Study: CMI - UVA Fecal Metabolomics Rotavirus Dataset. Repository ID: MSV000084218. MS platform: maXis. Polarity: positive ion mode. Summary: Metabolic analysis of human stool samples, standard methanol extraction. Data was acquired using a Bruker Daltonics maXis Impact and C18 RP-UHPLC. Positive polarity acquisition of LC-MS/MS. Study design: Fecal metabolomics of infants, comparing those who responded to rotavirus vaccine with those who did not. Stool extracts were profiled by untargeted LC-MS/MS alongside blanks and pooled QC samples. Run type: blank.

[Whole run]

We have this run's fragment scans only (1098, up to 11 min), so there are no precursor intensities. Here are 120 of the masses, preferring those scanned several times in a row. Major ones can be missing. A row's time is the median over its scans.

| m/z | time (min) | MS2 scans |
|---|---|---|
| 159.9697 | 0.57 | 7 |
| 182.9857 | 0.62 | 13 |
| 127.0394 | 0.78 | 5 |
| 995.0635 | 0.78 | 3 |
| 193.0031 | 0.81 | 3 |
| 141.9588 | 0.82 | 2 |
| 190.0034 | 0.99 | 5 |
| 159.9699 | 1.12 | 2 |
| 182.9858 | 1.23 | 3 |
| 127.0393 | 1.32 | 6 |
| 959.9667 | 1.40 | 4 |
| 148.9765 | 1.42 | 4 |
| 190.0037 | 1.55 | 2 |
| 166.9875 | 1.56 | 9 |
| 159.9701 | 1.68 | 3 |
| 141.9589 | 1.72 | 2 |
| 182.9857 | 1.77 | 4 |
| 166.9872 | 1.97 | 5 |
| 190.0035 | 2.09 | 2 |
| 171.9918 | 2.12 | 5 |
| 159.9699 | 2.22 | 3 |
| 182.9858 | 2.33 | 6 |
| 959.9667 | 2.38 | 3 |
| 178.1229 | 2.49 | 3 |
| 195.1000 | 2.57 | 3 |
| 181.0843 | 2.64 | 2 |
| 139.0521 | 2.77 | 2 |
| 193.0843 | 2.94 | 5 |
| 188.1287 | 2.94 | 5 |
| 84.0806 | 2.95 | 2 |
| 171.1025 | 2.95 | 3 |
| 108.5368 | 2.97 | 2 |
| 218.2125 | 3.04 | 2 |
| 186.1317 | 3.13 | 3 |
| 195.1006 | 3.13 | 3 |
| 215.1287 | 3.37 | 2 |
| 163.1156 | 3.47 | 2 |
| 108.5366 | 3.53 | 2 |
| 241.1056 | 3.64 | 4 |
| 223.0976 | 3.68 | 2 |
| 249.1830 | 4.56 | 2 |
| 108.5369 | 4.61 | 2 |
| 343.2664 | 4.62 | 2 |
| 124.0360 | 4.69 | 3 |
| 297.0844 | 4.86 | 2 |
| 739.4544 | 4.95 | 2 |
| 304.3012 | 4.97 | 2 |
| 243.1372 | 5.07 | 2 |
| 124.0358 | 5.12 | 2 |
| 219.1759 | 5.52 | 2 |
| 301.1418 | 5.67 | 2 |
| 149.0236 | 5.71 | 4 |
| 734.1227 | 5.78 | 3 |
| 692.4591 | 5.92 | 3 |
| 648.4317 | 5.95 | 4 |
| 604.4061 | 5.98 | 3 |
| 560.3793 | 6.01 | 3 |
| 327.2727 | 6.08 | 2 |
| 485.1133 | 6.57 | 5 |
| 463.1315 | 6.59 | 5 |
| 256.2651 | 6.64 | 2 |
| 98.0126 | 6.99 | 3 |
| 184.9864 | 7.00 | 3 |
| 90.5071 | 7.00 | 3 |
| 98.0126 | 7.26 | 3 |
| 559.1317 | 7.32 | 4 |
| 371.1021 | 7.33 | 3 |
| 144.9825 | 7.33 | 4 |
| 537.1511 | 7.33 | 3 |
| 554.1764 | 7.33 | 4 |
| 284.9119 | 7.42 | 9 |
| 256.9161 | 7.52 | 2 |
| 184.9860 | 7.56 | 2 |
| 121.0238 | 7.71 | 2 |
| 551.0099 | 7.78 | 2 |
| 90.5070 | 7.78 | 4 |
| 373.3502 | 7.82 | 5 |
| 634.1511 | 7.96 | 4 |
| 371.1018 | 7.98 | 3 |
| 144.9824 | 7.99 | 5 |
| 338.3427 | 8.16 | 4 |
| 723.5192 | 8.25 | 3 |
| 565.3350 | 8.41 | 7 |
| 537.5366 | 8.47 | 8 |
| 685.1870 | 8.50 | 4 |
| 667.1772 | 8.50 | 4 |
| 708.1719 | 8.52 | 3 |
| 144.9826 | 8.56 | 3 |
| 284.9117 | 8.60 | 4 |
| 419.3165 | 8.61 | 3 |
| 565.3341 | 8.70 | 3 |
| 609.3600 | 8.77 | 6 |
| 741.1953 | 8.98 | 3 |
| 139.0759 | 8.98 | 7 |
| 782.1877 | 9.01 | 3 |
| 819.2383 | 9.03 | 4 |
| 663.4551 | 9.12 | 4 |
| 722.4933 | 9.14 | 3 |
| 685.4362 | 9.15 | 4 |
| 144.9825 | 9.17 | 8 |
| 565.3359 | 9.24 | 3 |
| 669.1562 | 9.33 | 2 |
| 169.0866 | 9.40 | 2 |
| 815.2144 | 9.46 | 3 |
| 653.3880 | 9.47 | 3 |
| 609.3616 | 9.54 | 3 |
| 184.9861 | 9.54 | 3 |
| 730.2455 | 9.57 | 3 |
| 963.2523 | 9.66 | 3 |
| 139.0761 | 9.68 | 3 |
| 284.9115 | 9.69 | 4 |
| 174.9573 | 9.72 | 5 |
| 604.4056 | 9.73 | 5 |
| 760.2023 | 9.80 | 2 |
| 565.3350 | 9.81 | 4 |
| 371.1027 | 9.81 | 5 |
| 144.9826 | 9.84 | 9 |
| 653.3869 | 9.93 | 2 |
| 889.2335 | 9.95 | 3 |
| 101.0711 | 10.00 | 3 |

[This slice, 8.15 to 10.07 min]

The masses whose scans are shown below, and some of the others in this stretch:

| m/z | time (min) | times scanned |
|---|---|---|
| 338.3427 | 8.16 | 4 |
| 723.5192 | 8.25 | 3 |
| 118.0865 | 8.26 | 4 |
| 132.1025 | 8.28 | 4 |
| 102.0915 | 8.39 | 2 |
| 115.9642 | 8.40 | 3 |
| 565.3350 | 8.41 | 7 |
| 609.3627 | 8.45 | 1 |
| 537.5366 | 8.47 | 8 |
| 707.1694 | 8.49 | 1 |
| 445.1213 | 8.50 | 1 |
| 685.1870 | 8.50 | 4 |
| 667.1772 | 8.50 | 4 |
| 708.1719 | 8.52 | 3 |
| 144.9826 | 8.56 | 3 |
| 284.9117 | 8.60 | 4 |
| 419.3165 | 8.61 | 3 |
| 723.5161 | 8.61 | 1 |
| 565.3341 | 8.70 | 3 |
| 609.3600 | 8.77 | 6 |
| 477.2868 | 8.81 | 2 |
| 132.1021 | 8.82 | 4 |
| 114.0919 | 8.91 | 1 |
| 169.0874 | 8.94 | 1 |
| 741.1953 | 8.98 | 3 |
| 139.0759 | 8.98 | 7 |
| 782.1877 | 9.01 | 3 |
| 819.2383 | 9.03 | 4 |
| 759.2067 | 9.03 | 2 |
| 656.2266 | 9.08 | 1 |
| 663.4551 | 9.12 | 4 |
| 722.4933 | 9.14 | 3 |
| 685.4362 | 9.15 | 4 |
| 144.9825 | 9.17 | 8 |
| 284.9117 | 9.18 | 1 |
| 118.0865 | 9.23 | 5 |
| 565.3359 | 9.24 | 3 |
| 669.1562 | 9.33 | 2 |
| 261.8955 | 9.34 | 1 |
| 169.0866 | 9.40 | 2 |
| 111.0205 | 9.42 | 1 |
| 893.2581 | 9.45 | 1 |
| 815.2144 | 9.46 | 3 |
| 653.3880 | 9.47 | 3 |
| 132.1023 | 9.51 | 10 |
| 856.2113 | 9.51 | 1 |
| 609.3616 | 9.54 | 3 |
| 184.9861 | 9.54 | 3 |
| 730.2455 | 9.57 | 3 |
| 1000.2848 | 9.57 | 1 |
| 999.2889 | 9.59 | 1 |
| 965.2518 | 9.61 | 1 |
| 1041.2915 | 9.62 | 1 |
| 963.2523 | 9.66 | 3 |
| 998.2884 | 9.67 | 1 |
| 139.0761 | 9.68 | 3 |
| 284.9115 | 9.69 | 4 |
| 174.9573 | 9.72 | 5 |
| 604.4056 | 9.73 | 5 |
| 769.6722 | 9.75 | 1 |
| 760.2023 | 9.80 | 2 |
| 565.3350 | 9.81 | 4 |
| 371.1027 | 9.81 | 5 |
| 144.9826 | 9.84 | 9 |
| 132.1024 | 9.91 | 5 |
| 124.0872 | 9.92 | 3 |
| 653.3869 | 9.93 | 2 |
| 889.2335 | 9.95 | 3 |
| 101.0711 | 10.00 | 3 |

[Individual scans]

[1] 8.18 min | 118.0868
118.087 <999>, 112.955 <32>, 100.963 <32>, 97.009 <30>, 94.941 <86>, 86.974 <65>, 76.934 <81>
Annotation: Ion formula probably C5H12NO2+.

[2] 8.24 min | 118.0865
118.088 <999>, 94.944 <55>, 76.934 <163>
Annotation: Ion formula probably C5H12NO2+. A better scan would help confirm this.

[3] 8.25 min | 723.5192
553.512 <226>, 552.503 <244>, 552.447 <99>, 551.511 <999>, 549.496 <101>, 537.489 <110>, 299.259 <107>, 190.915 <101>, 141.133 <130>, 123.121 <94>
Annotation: Ion formula probably C38H76O10P+. A better scan would help confirm this.

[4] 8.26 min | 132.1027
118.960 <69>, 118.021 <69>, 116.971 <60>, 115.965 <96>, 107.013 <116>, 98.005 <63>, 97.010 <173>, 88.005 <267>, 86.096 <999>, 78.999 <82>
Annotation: C6H14NO2+; most likely C6H13NO2 as [M+H]+. No structure assigned.
Annotated peaks: 86.096 C5H12N+ (loss of CH2O2)
Ranked candidates for C6H13NO2 [M+H]+: Leucine, CC(C)CC(N)C(=O)O: 28%; Isoleucine, CCC(C)C(N)C(=O)O: 12%; something else: 60%

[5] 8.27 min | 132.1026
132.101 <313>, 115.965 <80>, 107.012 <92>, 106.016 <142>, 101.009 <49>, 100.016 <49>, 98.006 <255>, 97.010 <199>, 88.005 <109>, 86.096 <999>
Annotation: [M+H]+ of C6H13NO2; a weak lead is Leucine, CC(C)CC(N)C(=O)O or something close to it. A better scan would help confirm this.
Annotated peaks: 86.096 C5H12N+ (loss of CH2O2)

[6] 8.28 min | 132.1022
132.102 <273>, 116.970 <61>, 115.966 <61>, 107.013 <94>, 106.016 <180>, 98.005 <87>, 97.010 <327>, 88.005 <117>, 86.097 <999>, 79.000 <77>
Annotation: C6H14NO2+; most likely C6H13NO2 as [M+H]+. No structure assigned.
Annotated peaks: 86.097 C5H12N+ (loss of CH2O2); 132.102 C6H14NO2+ (precursor)
Ranked candidates for C6H13NO2 [M+H]+: Leucine, CC(C)CC(N)C(=O)O: 29%; Isoleucine, CCC(C)C(N)C(=O)O: 12%; something else: 59%

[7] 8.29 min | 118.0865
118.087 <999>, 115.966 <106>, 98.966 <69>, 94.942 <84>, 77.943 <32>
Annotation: Ion formula probably C5H12NO2+.

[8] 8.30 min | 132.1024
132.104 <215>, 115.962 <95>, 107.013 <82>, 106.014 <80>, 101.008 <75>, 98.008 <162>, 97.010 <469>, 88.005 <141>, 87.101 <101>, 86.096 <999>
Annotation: C6H14NO2+; most likely C6H13NO2 as [M+H]+. No structure assigned.
Annotated peaks: 86.096 C5H12N+ (loss of CH2O2)
Ranked candidates for C6H13NO2 [M+H]+: Leucine, CC(C)CC(N)C(=O)O: 28%; Isoleucine, CCC(C)C(N)C(=O)O: 12%; something else: 60%

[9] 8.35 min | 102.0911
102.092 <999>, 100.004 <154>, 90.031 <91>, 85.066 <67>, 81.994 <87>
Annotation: Ion formula probably C5H12NO+. A better scan would help confirm this.

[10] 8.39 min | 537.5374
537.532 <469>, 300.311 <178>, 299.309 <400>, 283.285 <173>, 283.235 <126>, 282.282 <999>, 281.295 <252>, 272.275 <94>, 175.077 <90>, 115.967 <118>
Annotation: Ion formula probably C34H69N2O2+.

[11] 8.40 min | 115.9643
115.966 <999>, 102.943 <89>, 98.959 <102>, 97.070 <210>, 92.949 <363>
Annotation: Likely inorganic or metal-containing ion.

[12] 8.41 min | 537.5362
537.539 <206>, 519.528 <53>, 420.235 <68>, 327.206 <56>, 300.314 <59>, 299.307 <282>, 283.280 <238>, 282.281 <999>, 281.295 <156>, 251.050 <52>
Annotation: [M+H]+ of C34H68N2O2; a weak lead is N-[2-(hexadecanoylamino)ethyl]hexadecanamide, CCCCCCCCCCCCCCCC(=O)NCCNC(=O)CCCCCCCCCCCCCCC or something close to it. A better scan would help confirm this.
Annotated peaks: 281.295 C18H37N2+; 282.281 C18H36NO+; 299.307 C18H39N2O+; 519.528 C34H67N2O+ (loss of H2O); 537.539 C34H69N2O2+ (precursor)

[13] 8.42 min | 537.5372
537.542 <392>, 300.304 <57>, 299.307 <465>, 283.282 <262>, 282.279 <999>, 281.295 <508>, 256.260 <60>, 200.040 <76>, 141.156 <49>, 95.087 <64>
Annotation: [M+H]+ of C34H68N2O2; a weak lead is N-[2-(hexadecanoylamino)ethyl]hexadecanamide, CCCCCCCCCCCCCCCC(=O)NCCNC(=O)CCCCCCCCCCCCCCC or something close to it. A better scan would help confirm this.
Annotated peaks: 95.087 C7H11+; 281.295 C18H37N2+; 282.279 C18H36NO+; 299.307 C18H39N2O+; 537.542 C34H69N2O2+ (precursor)

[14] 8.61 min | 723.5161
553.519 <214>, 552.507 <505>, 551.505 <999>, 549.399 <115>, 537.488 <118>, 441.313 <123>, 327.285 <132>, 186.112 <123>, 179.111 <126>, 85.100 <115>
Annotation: Ion formula probably C38H76O10P+.
Annotated peaks: 537.488 C34H65O4+; 551.505 C35H67O4+; 553.519 C35H69O4+

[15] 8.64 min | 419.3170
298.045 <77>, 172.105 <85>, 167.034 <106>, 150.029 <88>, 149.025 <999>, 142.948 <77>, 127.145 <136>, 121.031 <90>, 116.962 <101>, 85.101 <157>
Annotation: C26H43O4+; most likely C26H42O4 as [M+H]+. No structure assigned. Much of the strong signal is not assigned to this ion.

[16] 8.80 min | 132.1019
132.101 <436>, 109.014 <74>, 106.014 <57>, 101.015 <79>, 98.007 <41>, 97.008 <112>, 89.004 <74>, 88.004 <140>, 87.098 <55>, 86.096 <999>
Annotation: C6H14NO2+; most likely C6H13NO2 as [M+H]+. No structure assigned.
Annotated peaks: 86.096 C5H12N+ (loss of CH2O2); 132.101 C6H14NO2+ (precursor)
Ranked candidates for C6H13NO2 [M+H]+: Leucine, CC(C)CC(N)C(=O)O: 13%; Isoleucine, CCC(C)C(N)C(=O)O: 6%; Norleucine, CCCCC(N)C(=O)O: 4%; something else: 77%

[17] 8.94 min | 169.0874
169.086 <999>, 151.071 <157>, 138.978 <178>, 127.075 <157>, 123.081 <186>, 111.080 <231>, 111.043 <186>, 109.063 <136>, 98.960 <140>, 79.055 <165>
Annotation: Composition C9H13O3+; not identified further. A better scan would help confirm this.

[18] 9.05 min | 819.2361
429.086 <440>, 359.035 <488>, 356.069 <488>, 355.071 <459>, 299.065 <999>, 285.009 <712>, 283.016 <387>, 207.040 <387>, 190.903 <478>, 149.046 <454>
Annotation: Likely siloxane background ion. A better scan would help confirm this.

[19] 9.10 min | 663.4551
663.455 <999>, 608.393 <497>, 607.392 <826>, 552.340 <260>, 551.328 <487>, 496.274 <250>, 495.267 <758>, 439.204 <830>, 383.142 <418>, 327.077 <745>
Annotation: Level 3: C42H63O4P | [M+H]+ | Tris(2,4-di-tert-butylphenyl)phosphate or isomer | CC(C)(C)c1ccc(OP(=O)(Oc2ccc(C(C)(C)C)cc2C(C)(C)C)Oc2ccc(C(C)(C)C)cc2C(C)(C)C)c(C(C)(C)C)c1.
Annotated peaks: 327.077 C18H16O4P+; 383.142 C22H24O4P+; 439.204 C26H32O4P+; 495.267 C30H40O4P+; 496.274 C30H41O4P+•; 551.328 C34H48O4P+; 607.392 C38H56O4P+ (loss of C4H8)

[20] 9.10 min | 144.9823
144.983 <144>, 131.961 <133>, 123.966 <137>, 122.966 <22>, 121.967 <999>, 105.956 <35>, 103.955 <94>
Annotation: Likely inorganic or metal-containing ion.

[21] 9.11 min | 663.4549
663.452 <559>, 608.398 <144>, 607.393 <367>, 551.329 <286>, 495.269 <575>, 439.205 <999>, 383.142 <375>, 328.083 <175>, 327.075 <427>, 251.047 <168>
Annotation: Likely Tris(2,4-di-tert-butylphenyl)phosphate, CC(C)(C)c1ccc(OP(=O)(Oc2ccc(C(C)(C)C)cc2C(C)(C)C)Oc2ccc(C(C)(C)C)cc2C(C)(C)C)c(C(C)(C)C)c1 (C42H63O4P, [M+H]+).
Annotated peaks: 251.047 C12H12O4P+; 383.142 C22H24O4P+; 439.205 C26H32O4P+; 495.269 C30H40O4P+; 551.329 C34H48O4P+; 607.393 C38H56O4P+ (loss of C4H8); 663.452 C42H64O4P+ (precursor)
Ranked candidates for C42H63O4P [M+H]+: Tris(2,4-di-tert-butylphenyl)phosphate, CC(C)(C)c1ccc(OP(=O)(Oc2ccc(C(C)(C)C)cc2C(C)(C)C)Oc2ccc(C(C)(C)C)cc2C(C)(C)C)c(C(C)(C)C)c1: 80%; something else: 20%

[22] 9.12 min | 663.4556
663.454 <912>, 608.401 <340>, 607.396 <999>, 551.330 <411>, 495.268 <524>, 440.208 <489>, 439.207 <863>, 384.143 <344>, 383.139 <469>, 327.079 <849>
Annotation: C42H63O4P, [M+H]+: Tris(2,4-di-tert-butylphenyl)phosphate or an isomer (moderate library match). c1cc(OP(=O)(Oc2ccc(C(C)(C)C)cc2C(C)(C)C)Oc2ccc(C(C)(C)C)cc2C(C)(C)C)c(C(C)(C)C)cc1C(C)(C)C.
Annotated peaks: 327.079 C18H16O4P+; 439.207 C26H32O4P+; 495.268 C30H40O4P+; 551.330 C34H48O4P+; 607.396 C38H56O4P+ (loss of C4H8); 663.454 C42H64O4P+ (precursor)

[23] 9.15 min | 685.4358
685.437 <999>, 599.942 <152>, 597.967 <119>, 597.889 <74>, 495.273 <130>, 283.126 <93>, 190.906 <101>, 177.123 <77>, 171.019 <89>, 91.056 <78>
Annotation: Comes out with scan 21, and together they fit one molecule, C42H63O4P, as [M+H]+ there and [M+Na]+ here. So this ion is probably C42H63NaO4P+.

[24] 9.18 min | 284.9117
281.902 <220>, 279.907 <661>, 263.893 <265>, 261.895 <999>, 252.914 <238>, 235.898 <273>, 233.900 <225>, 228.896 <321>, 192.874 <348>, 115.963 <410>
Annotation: Likely inorganic or metal-containing ion.

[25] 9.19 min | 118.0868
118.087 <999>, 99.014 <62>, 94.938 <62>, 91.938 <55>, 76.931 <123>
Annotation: Ion formula probably C5H12NO2+.

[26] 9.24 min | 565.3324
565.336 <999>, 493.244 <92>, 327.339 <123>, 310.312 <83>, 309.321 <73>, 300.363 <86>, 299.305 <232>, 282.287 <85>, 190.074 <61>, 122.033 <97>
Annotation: Unknown.

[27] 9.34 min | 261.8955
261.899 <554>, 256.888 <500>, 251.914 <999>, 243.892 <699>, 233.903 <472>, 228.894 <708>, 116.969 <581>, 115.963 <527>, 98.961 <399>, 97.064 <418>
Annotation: Likely inorganic or metal-containing ion.

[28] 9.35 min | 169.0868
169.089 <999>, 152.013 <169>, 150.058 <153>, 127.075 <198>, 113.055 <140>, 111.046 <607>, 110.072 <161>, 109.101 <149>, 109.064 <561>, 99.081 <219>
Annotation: Neutral losses: C2H2O to 127.075, C2H4O2 to 109.064. Small ions: 109.101 C8H13+, 99.081 C6H11O+.

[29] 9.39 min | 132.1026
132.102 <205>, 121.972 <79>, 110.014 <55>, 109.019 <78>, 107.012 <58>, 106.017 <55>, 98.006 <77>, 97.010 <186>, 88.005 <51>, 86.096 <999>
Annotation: C6H14NO2+; most likely C6H13NO2 as [M+H]+. No structure assigned.
Annotated peaks: 86.096 C5H12N+ (loss of CH2O2); 132.102 C6H14NO2+ (precursor)
Ranked candidates for C6H13NO2 [M+H]+: Leucine, CC(C)CC(N)C(=O)O: 24%; Isoleucine, CCC(C)C(N)C(=O)O: 6%; something else: 70%

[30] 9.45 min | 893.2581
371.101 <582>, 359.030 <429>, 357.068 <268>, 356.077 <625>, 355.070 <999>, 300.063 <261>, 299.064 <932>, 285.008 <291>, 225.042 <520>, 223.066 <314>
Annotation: Likely siloxane background ion. A better scan would help confirm this.

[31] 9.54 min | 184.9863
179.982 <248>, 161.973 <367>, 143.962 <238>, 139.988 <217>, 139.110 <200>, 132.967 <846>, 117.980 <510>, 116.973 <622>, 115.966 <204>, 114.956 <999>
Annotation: Likely inorganic or metal-containing ion.

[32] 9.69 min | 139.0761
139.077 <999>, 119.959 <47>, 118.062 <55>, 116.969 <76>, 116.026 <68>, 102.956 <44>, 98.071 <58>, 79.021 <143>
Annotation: Ion formula probably C8H11O2+.

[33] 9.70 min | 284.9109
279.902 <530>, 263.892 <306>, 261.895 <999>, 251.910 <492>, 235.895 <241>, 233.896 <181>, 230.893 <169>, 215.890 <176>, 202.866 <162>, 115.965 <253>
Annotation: Likely inorganic or metal-containing ion.

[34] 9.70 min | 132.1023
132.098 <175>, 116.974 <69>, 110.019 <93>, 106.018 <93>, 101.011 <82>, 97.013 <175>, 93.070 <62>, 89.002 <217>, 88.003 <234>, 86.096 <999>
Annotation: C6H14NO2+; most likely C6H13NO2 as [M+H]+. No structure assigned.
Annotated peaks: 86.096 C5H12N+ (loss of CH2O2)
Ranked candidates for C6H13NO2 [M+H]+: Leucine, CC(C)CC(N)C(=O)O: 13%; Isoleucine, CCC(C)C(N)C(=O)O: 6%; Norleucine, CCCCC(N)C(=O)O: 4%; something else: 77%

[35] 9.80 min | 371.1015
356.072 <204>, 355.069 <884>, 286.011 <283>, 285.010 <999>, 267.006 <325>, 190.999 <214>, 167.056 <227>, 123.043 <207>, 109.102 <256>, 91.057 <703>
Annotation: Small ions: 109.102 C8H13+.

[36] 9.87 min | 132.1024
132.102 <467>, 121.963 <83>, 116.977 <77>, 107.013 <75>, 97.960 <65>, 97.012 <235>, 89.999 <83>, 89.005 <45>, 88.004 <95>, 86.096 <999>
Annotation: C6H14NO2+; most likely C6H13NO2 as [M+H]+. No structure assigned.
Annotated peaks: 86.096 C5H12N+ (loss of CH2O2); 132.102 C6H14NO2+ (precursor)
Ranked candidates for C6H13NO2 [M+H]+: Leucine, CC(C)CC(N)C(=O)O: 13%; Isoleucine, CCC(C)C(N)C(=O)O: 6%; Norleucine, CCCCC(N)C(=O)O: 4%; something else: 77%

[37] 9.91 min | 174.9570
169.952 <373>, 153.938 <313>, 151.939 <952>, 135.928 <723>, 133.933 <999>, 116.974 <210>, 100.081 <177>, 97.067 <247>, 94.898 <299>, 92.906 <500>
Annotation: Likely inorganic or metal-containing ion.

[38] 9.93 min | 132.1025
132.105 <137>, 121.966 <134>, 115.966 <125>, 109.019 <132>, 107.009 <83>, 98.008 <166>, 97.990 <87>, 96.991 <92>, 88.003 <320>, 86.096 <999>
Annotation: C6H14NO2+; most likely C6H13NO2 as [M+H]+. No structure assigned. A better scan would help confirm this.
Annotated peaks: 86.096 C5H12N+ (loss of CH2O2)
Ranked candidates for C6H13NO2 [M+H]+: Leucine, CC(C)CC(N)C(=O)O: 9%; Isoleucine, CCC(C)C(N)C(=O)O: 4%; something else: 87%

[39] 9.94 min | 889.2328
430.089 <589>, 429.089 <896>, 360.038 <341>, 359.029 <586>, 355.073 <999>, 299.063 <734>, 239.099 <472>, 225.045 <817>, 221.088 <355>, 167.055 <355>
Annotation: Likely siloxane background ion. A better scan would help confirm this.

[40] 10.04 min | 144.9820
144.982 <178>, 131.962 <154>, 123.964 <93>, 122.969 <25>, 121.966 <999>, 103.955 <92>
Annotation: Likely inorganic or metal-containing ion.

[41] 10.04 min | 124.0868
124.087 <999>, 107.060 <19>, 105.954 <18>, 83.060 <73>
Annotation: Composition C6H10N3+; not identified further. A better scan would help confirm this.
Annotated peaks: 83.060 C4H7N2+ (loss of C2H3N); 107.060 C6H7N2+ (loss of NH3); 124.087 C6H10N3+ (precursor)

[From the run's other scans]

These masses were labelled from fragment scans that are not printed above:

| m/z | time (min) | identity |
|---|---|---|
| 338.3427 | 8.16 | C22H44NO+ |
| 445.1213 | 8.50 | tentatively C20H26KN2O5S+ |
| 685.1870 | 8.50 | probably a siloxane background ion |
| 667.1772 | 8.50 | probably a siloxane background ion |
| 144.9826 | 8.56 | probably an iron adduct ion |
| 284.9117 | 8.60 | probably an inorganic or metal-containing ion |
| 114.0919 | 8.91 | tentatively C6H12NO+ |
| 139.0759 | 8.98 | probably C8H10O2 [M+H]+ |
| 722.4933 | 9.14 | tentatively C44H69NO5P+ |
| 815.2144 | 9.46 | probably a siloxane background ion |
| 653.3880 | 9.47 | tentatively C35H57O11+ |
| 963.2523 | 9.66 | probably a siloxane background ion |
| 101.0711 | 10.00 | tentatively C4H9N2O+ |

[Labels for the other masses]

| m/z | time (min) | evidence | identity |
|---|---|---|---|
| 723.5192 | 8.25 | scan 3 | tentatively C38H76O10P+ |
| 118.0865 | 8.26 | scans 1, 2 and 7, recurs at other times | tentatively C5H12NO2+ (perhaps background, or a peak's tail) |
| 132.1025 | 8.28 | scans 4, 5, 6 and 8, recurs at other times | tentatively Leucine or an isomer, C6H13NO2 [M+H]+ (perhaps background, or a peak's tail) |
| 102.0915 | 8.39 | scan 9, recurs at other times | tentatively C5H12NO+ (perhaps background, or a peak's tail) |
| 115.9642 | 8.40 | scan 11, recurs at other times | probably an inorganic or metal-containing ion (perhaps background, or a peak's tail) |
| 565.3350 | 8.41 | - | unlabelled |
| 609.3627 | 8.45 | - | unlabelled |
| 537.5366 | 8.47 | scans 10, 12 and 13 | tentatively N-[2-(hexadecanoylamino)ethyl]hexadecanamide or an isomer, C34H68N2O2 [M+H]+, usually a lab contaminant |
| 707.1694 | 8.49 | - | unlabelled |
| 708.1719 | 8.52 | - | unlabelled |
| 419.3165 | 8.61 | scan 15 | probably C26H42O4 [M+H]+ (the spectrum may be mixed) |
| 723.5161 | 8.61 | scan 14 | tentatively C38H76O10P+ |
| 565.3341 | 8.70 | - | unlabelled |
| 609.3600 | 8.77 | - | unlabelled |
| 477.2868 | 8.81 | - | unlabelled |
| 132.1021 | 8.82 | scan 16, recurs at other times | probably C6H13NO2 [M+H]+ (perhaps background, or a peak's tail) |
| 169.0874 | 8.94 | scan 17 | probably C9H13O3+ |
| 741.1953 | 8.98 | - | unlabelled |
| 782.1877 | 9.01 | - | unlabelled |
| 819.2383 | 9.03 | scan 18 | probably a siloxane background ion |
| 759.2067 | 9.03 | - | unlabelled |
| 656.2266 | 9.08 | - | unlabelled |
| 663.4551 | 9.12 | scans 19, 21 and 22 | likely Tris(2,4-di-tert-butylphenyl)phosphate, C42H63O4P [M+H]+, usually a lab contaminant |
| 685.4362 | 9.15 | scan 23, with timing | probably [M+Na]+ of the molecule that gives 663.4551 (likely Tris(2,4-di-tert-butylphenyl)phosphate), usually a lab contaminant |
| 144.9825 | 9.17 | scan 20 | probably an inorganic or metal-containing ion |
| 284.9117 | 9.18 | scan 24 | probably an inorganic or metal-containing ion |
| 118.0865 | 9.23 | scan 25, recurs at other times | tentatively C5H12NO2+ (perhaps background, or a peak's tail) |
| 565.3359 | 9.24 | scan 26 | unlabelled |
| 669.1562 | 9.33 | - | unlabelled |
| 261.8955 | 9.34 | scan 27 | probably an inorganic or metal-containing ion |
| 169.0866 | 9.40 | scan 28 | unlabelled |
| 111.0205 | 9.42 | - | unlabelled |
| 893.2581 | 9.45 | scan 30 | probably a siloxane background ion |
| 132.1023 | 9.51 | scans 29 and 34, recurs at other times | probably C6H13NO2 [M+H]+ (perhaps background, or a peak's tail) |
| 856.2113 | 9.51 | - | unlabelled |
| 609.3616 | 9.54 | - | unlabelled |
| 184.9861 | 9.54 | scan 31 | probably an inorganic or metal-containing ion |
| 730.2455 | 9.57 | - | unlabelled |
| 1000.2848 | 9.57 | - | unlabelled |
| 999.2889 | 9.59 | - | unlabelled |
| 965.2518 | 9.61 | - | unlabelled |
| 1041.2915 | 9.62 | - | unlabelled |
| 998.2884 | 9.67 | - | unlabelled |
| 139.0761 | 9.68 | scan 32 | tentatively C8H11O2+ |
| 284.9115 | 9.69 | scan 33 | probably an inorganic or metal-containing ion |
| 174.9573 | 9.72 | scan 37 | probably an inorganic or metal-containing ion |
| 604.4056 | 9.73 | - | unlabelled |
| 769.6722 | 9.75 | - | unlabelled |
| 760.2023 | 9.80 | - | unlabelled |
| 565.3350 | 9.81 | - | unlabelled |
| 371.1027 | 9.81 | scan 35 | unlabelled |
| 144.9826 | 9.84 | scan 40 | probably an inorganic or metal-containing ion |
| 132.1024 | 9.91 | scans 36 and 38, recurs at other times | probably C6H13NO2 [M+H]+ (perhaps background, or a peak's tail) |
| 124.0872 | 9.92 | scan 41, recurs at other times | probably C6H10N3+ (perhaps background, or a peak's tail) |
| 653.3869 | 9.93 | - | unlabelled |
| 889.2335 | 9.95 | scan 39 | probably a siloxane background ion |

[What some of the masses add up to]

- At 9.12 min, 2 masses probably come from one molecule, likely Tris(2,4-di-tert-butylphenyl)phosphate (C42H63O4P), usually a lab contaminant: 663.4551 [M+H]+ and 685.4362 [M+Na]+.